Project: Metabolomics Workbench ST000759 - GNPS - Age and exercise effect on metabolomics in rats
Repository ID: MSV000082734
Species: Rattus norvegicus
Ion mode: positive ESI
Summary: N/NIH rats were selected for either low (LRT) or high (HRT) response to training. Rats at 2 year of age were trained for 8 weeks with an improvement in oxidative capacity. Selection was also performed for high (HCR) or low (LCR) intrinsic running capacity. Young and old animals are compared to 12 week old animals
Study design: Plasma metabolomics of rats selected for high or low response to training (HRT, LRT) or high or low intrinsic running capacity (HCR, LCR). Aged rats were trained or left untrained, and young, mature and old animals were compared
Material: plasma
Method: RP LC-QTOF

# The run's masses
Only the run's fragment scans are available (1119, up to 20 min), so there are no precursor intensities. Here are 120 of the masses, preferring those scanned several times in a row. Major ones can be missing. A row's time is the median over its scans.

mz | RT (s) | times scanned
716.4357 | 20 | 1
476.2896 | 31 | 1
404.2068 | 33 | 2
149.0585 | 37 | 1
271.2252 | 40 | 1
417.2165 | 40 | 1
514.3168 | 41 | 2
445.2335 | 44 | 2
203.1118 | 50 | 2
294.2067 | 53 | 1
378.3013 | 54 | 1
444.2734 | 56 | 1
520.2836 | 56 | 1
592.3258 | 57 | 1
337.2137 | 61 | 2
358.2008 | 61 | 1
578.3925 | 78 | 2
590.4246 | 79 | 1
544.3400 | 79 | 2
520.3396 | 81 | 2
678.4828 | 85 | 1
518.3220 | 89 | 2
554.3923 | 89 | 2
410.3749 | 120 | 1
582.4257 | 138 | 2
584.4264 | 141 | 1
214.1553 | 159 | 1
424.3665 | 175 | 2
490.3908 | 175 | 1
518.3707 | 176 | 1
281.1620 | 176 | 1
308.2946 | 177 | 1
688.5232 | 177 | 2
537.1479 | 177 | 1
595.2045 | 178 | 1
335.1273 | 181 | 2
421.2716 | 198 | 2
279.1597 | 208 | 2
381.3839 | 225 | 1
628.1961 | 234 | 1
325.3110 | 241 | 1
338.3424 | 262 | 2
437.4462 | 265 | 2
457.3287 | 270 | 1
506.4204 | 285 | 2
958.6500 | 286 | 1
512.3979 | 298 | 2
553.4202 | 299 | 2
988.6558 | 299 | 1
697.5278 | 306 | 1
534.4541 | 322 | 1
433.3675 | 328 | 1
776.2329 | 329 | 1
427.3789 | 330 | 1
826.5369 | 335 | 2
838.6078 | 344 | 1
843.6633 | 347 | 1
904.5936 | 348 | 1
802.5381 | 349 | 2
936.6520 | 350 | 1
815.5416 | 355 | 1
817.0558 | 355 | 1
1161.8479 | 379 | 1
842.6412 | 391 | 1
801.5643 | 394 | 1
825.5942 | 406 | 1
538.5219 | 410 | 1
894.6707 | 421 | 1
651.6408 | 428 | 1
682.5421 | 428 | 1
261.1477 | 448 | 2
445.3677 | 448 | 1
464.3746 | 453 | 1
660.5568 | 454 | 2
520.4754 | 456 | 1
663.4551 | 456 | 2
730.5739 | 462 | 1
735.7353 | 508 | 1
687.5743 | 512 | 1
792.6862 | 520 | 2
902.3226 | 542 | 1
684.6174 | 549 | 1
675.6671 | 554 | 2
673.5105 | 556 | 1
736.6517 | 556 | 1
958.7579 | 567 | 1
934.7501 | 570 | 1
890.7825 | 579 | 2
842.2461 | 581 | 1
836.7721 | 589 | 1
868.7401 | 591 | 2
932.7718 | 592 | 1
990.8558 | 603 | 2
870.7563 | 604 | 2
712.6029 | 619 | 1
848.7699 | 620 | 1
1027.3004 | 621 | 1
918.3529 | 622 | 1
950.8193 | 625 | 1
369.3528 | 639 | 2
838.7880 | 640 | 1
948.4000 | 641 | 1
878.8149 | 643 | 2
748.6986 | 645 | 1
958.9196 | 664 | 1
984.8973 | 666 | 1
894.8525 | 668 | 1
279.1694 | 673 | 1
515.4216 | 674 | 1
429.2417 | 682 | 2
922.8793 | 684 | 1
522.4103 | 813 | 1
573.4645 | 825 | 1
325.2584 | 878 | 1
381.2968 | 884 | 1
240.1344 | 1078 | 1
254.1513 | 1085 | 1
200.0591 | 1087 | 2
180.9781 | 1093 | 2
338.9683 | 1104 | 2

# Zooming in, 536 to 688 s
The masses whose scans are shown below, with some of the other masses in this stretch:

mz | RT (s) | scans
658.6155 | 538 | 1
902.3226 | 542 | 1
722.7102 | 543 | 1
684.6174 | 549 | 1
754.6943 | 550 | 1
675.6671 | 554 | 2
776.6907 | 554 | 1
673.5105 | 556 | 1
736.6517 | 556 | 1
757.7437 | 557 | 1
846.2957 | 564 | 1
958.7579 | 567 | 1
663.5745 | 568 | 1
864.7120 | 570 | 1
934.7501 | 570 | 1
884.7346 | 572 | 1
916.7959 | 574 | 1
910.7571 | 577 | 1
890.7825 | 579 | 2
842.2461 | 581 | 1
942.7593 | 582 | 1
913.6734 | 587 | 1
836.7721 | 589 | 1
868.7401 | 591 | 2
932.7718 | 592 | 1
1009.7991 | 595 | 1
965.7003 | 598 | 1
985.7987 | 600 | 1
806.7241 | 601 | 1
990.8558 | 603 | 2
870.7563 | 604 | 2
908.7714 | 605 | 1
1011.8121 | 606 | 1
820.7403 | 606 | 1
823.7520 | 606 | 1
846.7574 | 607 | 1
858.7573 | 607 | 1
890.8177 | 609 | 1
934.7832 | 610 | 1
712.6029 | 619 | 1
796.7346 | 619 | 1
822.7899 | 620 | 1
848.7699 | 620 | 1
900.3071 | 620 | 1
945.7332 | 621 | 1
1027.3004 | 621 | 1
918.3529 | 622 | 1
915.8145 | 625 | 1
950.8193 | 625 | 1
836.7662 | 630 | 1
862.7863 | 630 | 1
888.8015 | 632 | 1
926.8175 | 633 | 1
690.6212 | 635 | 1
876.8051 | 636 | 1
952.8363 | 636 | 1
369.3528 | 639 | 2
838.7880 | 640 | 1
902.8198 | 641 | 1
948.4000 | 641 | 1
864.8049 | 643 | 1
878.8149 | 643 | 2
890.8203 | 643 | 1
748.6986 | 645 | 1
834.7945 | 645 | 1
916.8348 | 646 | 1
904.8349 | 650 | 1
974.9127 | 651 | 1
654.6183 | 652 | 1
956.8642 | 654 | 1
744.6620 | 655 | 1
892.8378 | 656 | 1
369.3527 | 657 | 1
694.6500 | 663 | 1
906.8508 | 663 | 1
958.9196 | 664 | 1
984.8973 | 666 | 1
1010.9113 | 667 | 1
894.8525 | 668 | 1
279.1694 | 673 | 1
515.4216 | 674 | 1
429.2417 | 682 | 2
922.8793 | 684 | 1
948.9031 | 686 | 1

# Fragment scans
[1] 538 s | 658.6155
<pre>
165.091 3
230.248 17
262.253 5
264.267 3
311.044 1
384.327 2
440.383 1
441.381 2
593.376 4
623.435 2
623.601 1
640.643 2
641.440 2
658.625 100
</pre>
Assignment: Formula candidates: C43H80NO3+, score 0.62. Under C43H80NO3+: peaks explained: 264.267 C18H34N+, 262.253 C18H32N+, 230.248 C14H32NO+, 165.091 C10H13O2+.

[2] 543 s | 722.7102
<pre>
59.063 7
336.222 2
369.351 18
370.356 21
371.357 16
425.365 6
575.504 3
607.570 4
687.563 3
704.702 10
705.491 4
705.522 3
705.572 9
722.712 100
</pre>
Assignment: Precursor loses H2O to 704.702.

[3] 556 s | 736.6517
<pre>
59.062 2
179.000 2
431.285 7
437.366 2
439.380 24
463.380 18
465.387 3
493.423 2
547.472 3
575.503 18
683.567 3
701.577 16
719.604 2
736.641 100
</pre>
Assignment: Tentative composition C45H86NO6+.
Assigned peaks:
  m/z 437.366 C27H49O4+
  m/z 439.380 C27H51O4+
  m/z 463.380 C29H51O4+
  m/z 493.423 C31H57O4+
  m/z 547.472 C35H63O4+ (loss of C10H23NO2)
  m/z 575.503 C37H67O4+ (loss of C8H19NO2)
  m/z 736.641 precursor

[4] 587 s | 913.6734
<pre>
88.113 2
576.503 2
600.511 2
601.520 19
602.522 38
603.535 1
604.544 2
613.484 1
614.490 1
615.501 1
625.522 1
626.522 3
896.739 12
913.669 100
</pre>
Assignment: Tentative composition C57H94KO6+.
Assigned peaks:
  m/z 601.520 C39H69O4+
  m/z 602.522 C41H71K+•
  m/z 913.669 precursor

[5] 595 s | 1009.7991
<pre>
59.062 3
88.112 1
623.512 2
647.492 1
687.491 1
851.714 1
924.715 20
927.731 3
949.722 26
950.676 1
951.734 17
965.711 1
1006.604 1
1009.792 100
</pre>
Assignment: Composition C65H105N2O6+; not identified further. Another ion of the same compound would help confirm this. (p = 0.95).
Assigned peaks:
  m/z 924.715 C60H94NO6+ (loss of C5H11N)
  m/z 927.731 C63H95N2O3+
  m/z 949.722 C62H95NO6+•
  m/z 951.734 C62H97NO6+•
  m/z 1009.792 precursor

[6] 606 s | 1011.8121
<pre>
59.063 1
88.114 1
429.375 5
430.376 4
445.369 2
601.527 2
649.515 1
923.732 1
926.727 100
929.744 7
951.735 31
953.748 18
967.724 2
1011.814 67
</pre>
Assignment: Tentative composition C65H107N2O6+. Another ion of the same compound would help confirm this. (p = 0.76).
Assigned peaks:
  m/z 429.375 C29H49O2+
  m/z 926.727 C60H96NO6+ (loss of C5H11N)
  m/z 951.735 C62H97NO6+•
  m/z 953.748 C62H99NO6+•
  m/z 1011.814 precursor

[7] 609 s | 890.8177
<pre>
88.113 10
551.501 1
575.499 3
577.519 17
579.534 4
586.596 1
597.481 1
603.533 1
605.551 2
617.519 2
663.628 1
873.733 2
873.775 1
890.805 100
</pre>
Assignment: Composition C56H108NO6+; not identified further. (p = 1.00). Likely class: Glycerolipids.
Assigned peaks:
  m/z 551.501 C35H67O4+
  m/z 577.519 C37H69O4+
  m/z 579.534 C37H71O4+
  m/z 586.596 C40H76NO+
  m/z 603.533 C39H71O4+
  m/z 605.551 C39H73O4+
  m/z 663.628 C43H83O4+

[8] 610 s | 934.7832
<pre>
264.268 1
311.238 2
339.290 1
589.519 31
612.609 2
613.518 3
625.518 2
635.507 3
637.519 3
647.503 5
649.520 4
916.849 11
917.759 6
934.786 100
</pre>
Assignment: triacylglycerol; TG 57:8; C60H100O6; [M+NH4]+. Only the total of carbons and double bonds is known.
Assigned peaks:
  m/z 264.268 C18H34N+
  m/z 311.238 C22H31O+
  m/z 589.519 C38H69O4+
  m/z 612.609 C42H78NO+
  m/z 613.518 C40H69O4+
  m/z 625.518 C41H69O4+
  m/z 635.507 C42H67O4+
  m/z 637.519 C42H69O4+
  m/z 647.503 C43H67O4+
  m/z 649.520 C43H69O4+
  m/z 917.759 C60H101O6+ (loss of NH3)
  m/z 934.786 precursor

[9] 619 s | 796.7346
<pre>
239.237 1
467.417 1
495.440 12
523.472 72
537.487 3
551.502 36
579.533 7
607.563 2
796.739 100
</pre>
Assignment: Likely formula C49H94O6 ([M+NH4]+, ion C49H98NO6+). (p = 0.96). Likely class: Glycerolipids.
Assigned peaks:
  m/z 495.440 C31H59O4+
  m/z 523.472 C33H63O4+
  m/z 537.487 C34H65O4+
  m/z 551.502 C35H67O4+
  m/z 579.533 C37H71O4+
  m/z 796.739 precursor

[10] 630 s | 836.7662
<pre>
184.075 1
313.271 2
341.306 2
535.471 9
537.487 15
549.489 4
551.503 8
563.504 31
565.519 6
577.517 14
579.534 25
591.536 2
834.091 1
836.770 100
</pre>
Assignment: Likely formula C52H98O6 ([M+NH4]+, ion C52H102NO6+). (p = 0.98). Likely class: Glycerolipids.
Assigned peaks:
  m/z 341.306 C21H41O3+
  m/z 535.471 C34H63O4+
  m/z 537.487 C34H65O4+
  m/z 549.489 C35H65O4+
  m/z 551.503 C35H67O4+
  m/z 563.504 C36H67O4+
  m/z 565.519 C36H69O4+
  m/z 577.517 C37H69O4+
  m/z 579.534 C37H71O4+
  m/z 591.536 C38H71O4+
  m/z 836.770 precursor

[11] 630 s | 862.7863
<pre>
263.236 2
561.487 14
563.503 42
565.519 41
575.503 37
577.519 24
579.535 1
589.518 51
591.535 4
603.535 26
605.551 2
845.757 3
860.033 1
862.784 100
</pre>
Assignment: triacylglycerol; TG 51:2; C54H100O6; [M+NH4]+.
Assigned peaks:
  m/z 561.487 C36H65O4+
  m/z 563.503 C36H67O4+
  m/z 565.519 C36H69O4+
  m/z 575.503 C37H67O4+
  m/z 577.519 C37H69O4+
  m/z 589.518 C38H69O4+
  m/z 591.535 C38H71O4+
  m/z 603.535 C39H71O4+
  m/z 605.551 C39H73O4+
  m/z 845.757 C54H101O6+ (loss of NH3)
  m/z 862.784 precursor

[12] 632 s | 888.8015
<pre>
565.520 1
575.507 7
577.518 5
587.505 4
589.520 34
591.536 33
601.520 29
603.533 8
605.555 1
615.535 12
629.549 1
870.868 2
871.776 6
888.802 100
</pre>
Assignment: triacylglycerol; TG 53:3; C56H102O6; [M+NH4]+. Only the total of carbons and double bonds is known.
Assigned peaks:
  m/z 575.507 C37H67O4+
  m/z 577.518 C37H69O4+
  m/z 587.505 C38H67O4+
  m/z 589.520 C38H69O4+
  m/z 591.536 C38H71O4+
  m/z 601.520 C39H69O4+
  m/z 603.533 C39H71O4+
  m/z 615.535 C40H71O4+
  m/z 871.776 C56H103O6+ (loss of NH3)
  m/z 888.802 precursor

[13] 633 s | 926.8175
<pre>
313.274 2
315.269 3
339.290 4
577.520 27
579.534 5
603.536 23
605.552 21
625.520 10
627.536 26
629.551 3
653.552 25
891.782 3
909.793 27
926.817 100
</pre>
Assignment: Level 3: TG 56:5 | C59H104O6 | [M+NH4]+. Only the total of carbons and double bonds is known.
Assigned peaks:
  m/z 313.274 C19H37O3+
  m/z 315.269 C22H35O+
  m/z 339.290 C21H39O3+
  m/z 577.520 C37H69O4+
  m/z 579.534 C37H71O4+
  m/z 603.536 C39H71O4+
  m/z 605.552 C39H73O4+
  m/z 625.520 C41H69O4+
  m/z 627.536 C41H71O4+
  m/z 629.551 C41H73O4+
  m/z 653.552 C43H73O4+
  m/z 891.782 C59H103O5+ (loss of H2O + NH3)
  m/z 909.793 C59H105O6+ (loss of NH3)
  m/z 926.817 precursor

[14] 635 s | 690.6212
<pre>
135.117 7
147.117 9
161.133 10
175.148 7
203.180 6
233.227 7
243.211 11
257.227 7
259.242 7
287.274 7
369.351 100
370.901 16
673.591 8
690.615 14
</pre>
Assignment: cholesteryl ester; CE 20:4; C47H76O2; [M+NH4]+.
Assigned peaks:
  m/z 135.117 C10H15+
  m/z 147.117 C11H15+
  m/z 161.133 C12H17+
  m/z 175.148 C13H19+
  m/z 203.180 C15H23+
  m/z 233.227 C17H29+
  m/z 243.211 C18H27+
  m/z 257.227 C19H29+
  m/z 259.242 C19H31+
  m/z 287.274 C21H35+
  m/z 369.351 C27H45+
  m/z 673.591 C47H77O2+ (loss of NH3)
  m/z 690.615 precursor

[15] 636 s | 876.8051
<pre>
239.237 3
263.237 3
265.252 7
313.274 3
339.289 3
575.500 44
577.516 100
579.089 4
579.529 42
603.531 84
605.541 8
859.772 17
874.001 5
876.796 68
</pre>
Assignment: triacylglycerol; TG 52:2; C55H102O6; [M+NH4]+.
Assigned peaks:
  m/z 265.252 C18H33O+
  m/z 575.500 C37H67O4+
  m/z 859.772 C55H103O6+ (loss of NH3)
  m/z 876.796 precursor

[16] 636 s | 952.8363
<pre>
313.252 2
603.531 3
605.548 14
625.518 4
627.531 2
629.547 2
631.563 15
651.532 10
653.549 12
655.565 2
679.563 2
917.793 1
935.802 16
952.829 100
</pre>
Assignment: Lipid: TG 58:6 (C61H106O6, [M+NH4]+).
Assigned peaks:
  m/z 313.252 C22H33O+
  m/z 605.548 C39H73O4+
  m/z 625.518 C41H69O4+
  m/z 627.531 C41H71O4+
  m/z 629.547 C41H73O4+
  m/z 631.563 C41H75O4+
  m/z 651.532 C43H71O4+
  m/z 653.549 C43H73O4+
  m/z 655.565 C43H75O4+
  m/z 679.563 C45H75O4+
  m/z 917.793 C61H105O5+ (loss of H2O + NH3)
  m/z 935.802 C61H107O6+ (loss of NH3)
  m/z 952.829 precursor

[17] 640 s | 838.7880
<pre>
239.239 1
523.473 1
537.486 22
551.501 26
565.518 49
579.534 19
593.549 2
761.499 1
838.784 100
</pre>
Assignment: [M+NH4]+ of TG 49:0, C52H100O6 (rule-based lipid annotation).
Assigned peaks:
  m/z 537.486 C34H65O4+
  m/z 551.501 C35H67O4+
  m/z 565.518 C36H69O4+
  m/z 579.534 C37H71O4+
  m/z 593.549 C38H73O4+
  m/z 838.784 precursor

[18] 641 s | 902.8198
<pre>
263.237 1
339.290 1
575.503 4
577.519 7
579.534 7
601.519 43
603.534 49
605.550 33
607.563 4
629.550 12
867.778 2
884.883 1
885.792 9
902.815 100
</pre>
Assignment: triacylglycerol; TG 54:3; C57H104O6; [M+NH4]+. Only the total of carbons and double bonds is known.
Assigned peaks:
  m/z 575.503 C37H67O4+
  m/z 577.519 C37H69O4+
  m/z 579.534 C37H71O4+
  m/z 601.519 C39H69O4+
  m/z 603.534 C39H71O4+
  m/z 605.550 C39H73O4+
  m/z 607.563 C39H75O4+
  m/z 629.550 C41H73O4+
  m/z 885.792 C57H105O6+ (loss of NH3)
  m/z 902.815 precursor

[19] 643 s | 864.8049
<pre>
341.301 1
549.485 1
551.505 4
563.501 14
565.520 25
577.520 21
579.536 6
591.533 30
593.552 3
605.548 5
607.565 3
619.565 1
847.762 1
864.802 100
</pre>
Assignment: [M+NH4]+ of TG 51:1, C54H102O6 (rule-based lipid annotation).
Assigned peaks:
  m/z 551.505 C35H67O4+
  m/z 563.501 C36H67O4+
  m/z 565.520 C36H69O4+
  m/z 577.520 C37H69O4+
  m/z 579.536 C37H71O4+
  m/z 591.533 C38H71O4+
  m/z 593.552 C38H73O4+
  m/z 605.548 C39H73O4+
  m/z 607.565 C39H75O4+
  m/z 864.802 precursor

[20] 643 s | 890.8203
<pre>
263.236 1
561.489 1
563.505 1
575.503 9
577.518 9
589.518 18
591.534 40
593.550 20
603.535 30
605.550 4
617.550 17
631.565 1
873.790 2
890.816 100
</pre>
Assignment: Lipid: TG 53:2 (C56H104O6, [M+NH4]+).
Assigned peaks:
  m/z 575.503 C37H67O4+
  m/z 577.518 C37H69O4+
  m/z 589.518 C38H69O4+
  m/z 591.534 C38H71O4+
  m/z 593.550 C38H73O4+
  m/z 603.535 C39H71O4+
  m/z 605.550 C39H73O4+
  m/z 617.550 C40H73O4+
  m/z 873.790 C56H105O6+ (loss of NH3)
  m/z 890.816 precursor

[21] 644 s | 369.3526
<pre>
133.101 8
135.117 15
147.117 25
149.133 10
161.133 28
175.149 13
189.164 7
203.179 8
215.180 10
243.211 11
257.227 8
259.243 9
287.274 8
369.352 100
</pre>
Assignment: Composition C27H45+; not identified further. (p = 1.00). Likely class: Steroids and steroid derivatives.
Assigned peaks:
  m/z 133.101 C10H13+
  m/z 135.117 C10H15+
  m/z 147.117 C11H15+
  m/z 149.133 C11H17+
  m/z 161.133 C12H17+
  m/z 175.149 C13H19+ (loss of C14H26)
  m/z 189.164 C14H21+ (loss of C13H24)
  m/z 203.179 C15H23+ (loss of C12H22)
  m/z 215.180 C16H23+ (loss of C11H22)
  m/z 243.211 C18H27+ (loss of C9H18)
  m/z 257.227 C19H29+ (loss of C8H16)
  m/z 259.243 C19H31+ (loss of C8H14)
  m/z 287.274 C21H35+ (loss of C6H10)
  m/z 369.352 precursor

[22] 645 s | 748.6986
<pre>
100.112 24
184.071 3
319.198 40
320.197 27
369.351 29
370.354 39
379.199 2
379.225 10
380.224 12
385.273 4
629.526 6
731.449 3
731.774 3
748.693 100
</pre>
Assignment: Formula only (level 4): ion C51H90NO2+; adduct uncertain.
Assigned peaks:
  m/z 100.112 C6H14N+
  m/z 369.351 C27H45+
  m/z 748.693 precursor

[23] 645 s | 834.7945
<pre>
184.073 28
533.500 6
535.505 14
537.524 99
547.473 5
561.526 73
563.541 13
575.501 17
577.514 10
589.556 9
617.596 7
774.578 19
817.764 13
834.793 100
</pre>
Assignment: Likely formula C53H100O5 ([M+NH4]+, ion C53H104NO5+). (p = 0.97). Likely class: Glycerolipids.
Assigned peaks:
  m/z 537.524 C35H69O3+
  m/z 561.526 C37H69O3+
  m/z 563.541 C37H71O3+
  m/z 589.556 C39H73O3+
  m/z 817.764 C53H101O5+ (loss of NH3)
  m/z 834.793 precursor

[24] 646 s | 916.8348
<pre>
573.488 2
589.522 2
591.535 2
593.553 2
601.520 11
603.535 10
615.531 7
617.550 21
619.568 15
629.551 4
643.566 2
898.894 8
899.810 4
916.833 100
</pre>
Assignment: triacylglycerol; TG 55:3; C58H106O6; [M+NH4]+.
Assigned peaks:
  m/z 573.488 C37H65O4+
  m/z 589.522 C38H69O4+
  m/z 591.535 C38H71O4+
  m/z 593.553 C38H73O4+
  m/z 601.520 C39H69O4+
  m/z 603.535 C39H71O4+
  m/z 615.531 C40H71O4+
  m/z 617.550 C40H73O4+
  m/z 619.568 C40H75O4+
  m/z 629.551 C41H73O4+
  m/z 643.566 C42H75O4+
  m/z 899.810 C58H107O6+ (loss of NH3)
  m/z 916.833 precursor

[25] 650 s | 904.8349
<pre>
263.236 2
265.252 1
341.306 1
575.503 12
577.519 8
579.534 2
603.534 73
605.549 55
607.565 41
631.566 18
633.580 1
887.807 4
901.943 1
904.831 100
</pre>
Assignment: [M+NH4]+ of TG 54:2, C57H106O6 (rule-based lipid annotation).
Assigned peaks:
  m/z 575.503 C37H67O4+
  m/z 577.519 C37H69O4+
  m/z 603.534 C39H71O4+
  m/z 605.549 C39H73O4+
  m/z 607.565 C39H75O4+
  m/z 631.566 C41H75O4+
  m/z 887.807 C57H107O6+ (loss of NH3)
  m/z 904.831 precursor

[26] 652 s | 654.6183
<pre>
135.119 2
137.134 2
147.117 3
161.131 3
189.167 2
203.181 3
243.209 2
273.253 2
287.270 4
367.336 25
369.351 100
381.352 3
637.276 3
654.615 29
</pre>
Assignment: Fragments are those of a cholesteryl ester. Mass fits CE 17:1, C44H76O2, as [M+NH4]+.
Assigned peaks:
  m/z 367.336 C27H43+
  m/z 369.351 C27H45+
  m/z 654.615 precursor

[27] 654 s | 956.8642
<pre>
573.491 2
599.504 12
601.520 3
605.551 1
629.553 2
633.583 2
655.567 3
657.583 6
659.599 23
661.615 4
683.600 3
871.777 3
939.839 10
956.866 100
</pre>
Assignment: [M+NH4]+ of TG 58:4, C61H110O6 (rule-based lipid annotation).
Assigned peaks:
  m/z 573.491 C37H65O4+
  m/z 599.504 C39H67O4+
  m/z 601.520 C39H69O4+
  m/z 605.551 C39H73O4+
  m/z 629.553 C41H73O4+
  m/z 633.583 C41H77O4+
  m/z 655.567 C43H75O4+
  m/z 657.583 C43H77O4+
  m/z 659.599 C43H79O4+
  m/z 661.615 C43H81O4+
  m/z 683.600 C45H79O4+
  m/z 871.777 C56H103O6+ (loss of C5H11N)
  m/z 939.839 C61H111O6+ (loss of NH3)
  m/z 956.866 precursor

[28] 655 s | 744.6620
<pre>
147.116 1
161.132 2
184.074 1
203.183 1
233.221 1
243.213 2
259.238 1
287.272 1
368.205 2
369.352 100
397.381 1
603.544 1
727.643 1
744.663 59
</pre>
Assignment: Probably CE 24:5, C51H82O2, as [M+NH4]+. (p = 0.81).
Assigned peaks:
  m/z 369.352 C27H45+
  m/z 744.663 precursor

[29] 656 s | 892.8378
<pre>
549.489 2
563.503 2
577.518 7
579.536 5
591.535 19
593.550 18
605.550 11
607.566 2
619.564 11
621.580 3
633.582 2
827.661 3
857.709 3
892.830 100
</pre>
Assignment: triacylglycerol; TG 53:1; C56H106O6; [M+NH4]+. Sum composition; the individual chains are not resolved.
Assigned peaks:
  m/z 549.489 C35H65O4+
  m/z 563.503 C36H67O4+
  m/z 577.518 C37H69O4+
  m/z 579.536 C37H71O4+
  m/z 591.535 C38H71O4+
  m/z 593.550 C38H73O4+
  m/z 605.550 C39H73O4+
  m/z 607.566 C39H75O4+
  m/z 619.564 C40H75O4+
  m/z 621.580 C40H77O4+
  m/z 633.582 C41H77O4+
  m/z 892.830 precursor

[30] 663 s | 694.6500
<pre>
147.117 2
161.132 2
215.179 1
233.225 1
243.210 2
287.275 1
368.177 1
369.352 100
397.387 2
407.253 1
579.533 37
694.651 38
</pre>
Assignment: CE 20:2, C47H80O2, [M+NH4]+; cholesteryl ester by its class-specific fragments.
Assigned peaks:
  m/z 369.352 C27H45+
  m/z 694.651 precursor

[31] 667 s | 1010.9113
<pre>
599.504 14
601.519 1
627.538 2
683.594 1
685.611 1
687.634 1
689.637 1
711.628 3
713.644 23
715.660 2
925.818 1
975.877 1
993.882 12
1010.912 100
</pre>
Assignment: [M+NH4]+ of TG 62:5, C65H116O6 (rule-based lipid annotation). Only the total of carbons and double bonds is known.
Assigned peaks:
  m/z 599.504 C39H67O4+
  m/z 627.538 C41H71O4+
  m/z 687.634 C45H83O4+
  m/z 711.628 C47H83O4+
  m/z 713.644 C47H85O4+
  m/z 715.660 C47H87O4+
  m/z 993.882 C65H117O6+ (loss of NH3)
  m/z 1010.912 precursor

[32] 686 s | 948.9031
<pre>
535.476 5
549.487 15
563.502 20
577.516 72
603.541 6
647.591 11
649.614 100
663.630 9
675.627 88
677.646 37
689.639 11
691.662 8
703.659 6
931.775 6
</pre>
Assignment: Likely formula C60H114O6 ([M+NH4]+, ion C60H118NO6+). (p = 0.99). Likely class: Glycerolipids.
Assigned peaks:
  m/z 535.476 C34H63O4+
  m/z 549.487 C35H65O4+
  m/z 563.502 C36H67O4+
  m/z 577.516 C37H69O4+
  m/z 649.614 C42H81O4+
  m/z 663.630 C43H83O4+
  m/z 675.627 C44H83O4+
  m/z 677.646 C44H85O4+
  m/z 691.662 C45H87O4+
  m/z 703.659 C46H87O4+

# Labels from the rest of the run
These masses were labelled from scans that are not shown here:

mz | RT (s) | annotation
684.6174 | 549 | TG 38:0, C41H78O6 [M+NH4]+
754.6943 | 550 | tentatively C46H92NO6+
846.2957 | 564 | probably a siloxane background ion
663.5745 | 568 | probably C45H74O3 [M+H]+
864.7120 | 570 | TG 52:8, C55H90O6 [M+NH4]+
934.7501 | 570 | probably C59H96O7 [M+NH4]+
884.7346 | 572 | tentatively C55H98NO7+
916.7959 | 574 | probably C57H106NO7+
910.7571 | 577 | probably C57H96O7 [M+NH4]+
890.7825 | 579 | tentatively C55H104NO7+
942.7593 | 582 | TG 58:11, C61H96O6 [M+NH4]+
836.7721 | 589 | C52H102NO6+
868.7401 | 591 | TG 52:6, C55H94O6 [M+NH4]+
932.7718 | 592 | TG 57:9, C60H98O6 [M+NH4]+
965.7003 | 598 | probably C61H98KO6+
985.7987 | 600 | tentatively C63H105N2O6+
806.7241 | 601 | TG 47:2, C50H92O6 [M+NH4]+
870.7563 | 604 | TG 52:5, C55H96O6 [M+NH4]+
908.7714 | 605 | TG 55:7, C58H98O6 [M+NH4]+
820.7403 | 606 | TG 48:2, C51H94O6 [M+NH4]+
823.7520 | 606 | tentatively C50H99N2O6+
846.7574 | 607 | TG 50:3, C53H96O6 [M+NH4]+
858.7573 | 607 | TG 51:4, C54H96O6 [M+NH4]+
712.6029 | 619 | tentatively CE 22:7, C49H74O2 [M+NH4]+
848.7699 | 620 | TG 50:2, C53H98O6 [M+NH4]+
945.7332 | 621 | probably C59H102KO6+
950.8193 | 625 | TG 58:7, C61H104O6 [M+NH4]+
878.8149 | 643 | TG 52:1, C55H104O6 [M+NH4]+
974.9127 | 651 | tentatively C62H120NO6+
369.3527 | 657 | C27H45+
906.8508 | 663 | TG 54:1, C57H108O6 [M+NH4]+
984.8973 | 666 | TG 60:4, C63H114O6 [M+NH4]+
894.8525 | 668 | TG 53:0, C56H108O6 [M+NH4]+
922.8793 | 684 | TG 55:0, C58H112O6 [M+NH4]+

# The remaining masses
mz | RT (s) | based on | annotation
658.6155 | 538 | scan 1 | unassigned
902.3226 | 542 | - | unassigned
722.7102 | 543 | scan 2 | unassigned
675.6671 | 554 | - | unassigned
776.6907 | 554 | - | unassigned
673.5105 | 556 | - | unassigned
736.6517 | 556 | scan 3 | tentatively C45H86NO6+
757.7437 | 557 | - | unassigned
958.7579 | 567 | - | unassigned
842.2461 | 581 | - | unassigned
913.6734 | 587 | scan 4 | tentatively C57H94KO6+
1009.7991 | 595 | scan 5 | probably C65H105N2O6+
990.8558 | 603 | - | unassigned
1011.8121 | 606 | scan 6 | tentatively C65H107N2O6+
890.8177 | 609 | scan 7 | C56H108NO6+
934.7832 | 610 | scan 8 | TG 57:8, C60H100O6 [M+NH4]+
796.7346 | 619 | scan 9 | probably C49H94O6 [M+NH4]+
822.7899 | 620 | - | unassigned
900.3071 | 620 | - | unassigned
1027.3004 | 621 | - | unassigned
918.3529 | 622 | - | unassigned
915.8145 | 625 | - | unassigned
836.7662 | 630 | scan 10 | probably C52H98O6 [M+NH4]+
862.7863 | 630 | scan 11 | TG 51:2, C54H100O6 [M+NH4]+
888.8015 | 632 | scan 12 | TG 53:3, C56H102O6 [M+NH4]+
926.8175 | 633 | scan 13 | TG 56:5, C59H104O6 [M+NH4]+
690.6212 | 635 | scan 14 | CE 20:4, C47H76O2 [M+NH4]+
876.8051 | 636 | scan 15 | TG 52:2, C55H102O6 [M+NH4]+
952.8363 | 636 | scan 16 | TG 58:6, C61H106O6 [M+NH4]+
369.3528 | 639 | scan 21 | C27H45+
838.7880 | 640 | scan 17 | TG 49:0, C52H100O6 [M+NH4]+
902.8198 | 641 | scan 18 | TG 54:3, C57H104O6 [M+NH4]+
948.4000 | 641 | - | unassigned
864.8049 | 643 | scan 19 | TG 51:1, C54H102O6 [M+NH4]+
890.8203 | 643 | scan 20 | TG 53:2, C56H104O6 [M+NH4]+
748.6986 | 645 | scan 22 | C51H90NO2+
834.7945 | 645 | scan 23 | probably C53H100O5 [M+NH4]+
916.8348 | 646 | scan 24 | TG 55:3, C58H106O6 [M+NH4]+
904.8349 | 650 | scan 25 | TG 54:2, C57H106O6 [M+NH4]+
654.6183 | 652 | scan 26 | CE 17:1, C44H76O2 [M+NH4]+
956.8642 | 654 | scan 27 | TG 58:4, C61H110O6 [M+NH4]+
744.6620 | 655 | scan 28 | likely CE 24:5, C51H82O2 [M+NH4]+
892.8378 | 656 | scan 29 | TG 53:1, C56H106O6 [M+NH4]+
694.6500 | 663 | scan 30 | CE 20:2, C47H80O2 [M+NH4]+
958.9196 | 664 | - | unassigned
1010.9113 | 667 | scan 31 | TG 62:5, C65H116O6 [M+NH4]+
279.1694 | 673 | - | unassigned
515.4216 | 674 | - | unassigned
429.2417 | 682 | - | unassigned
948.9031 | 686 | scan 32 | probably C60H114O6 [M+NH4]+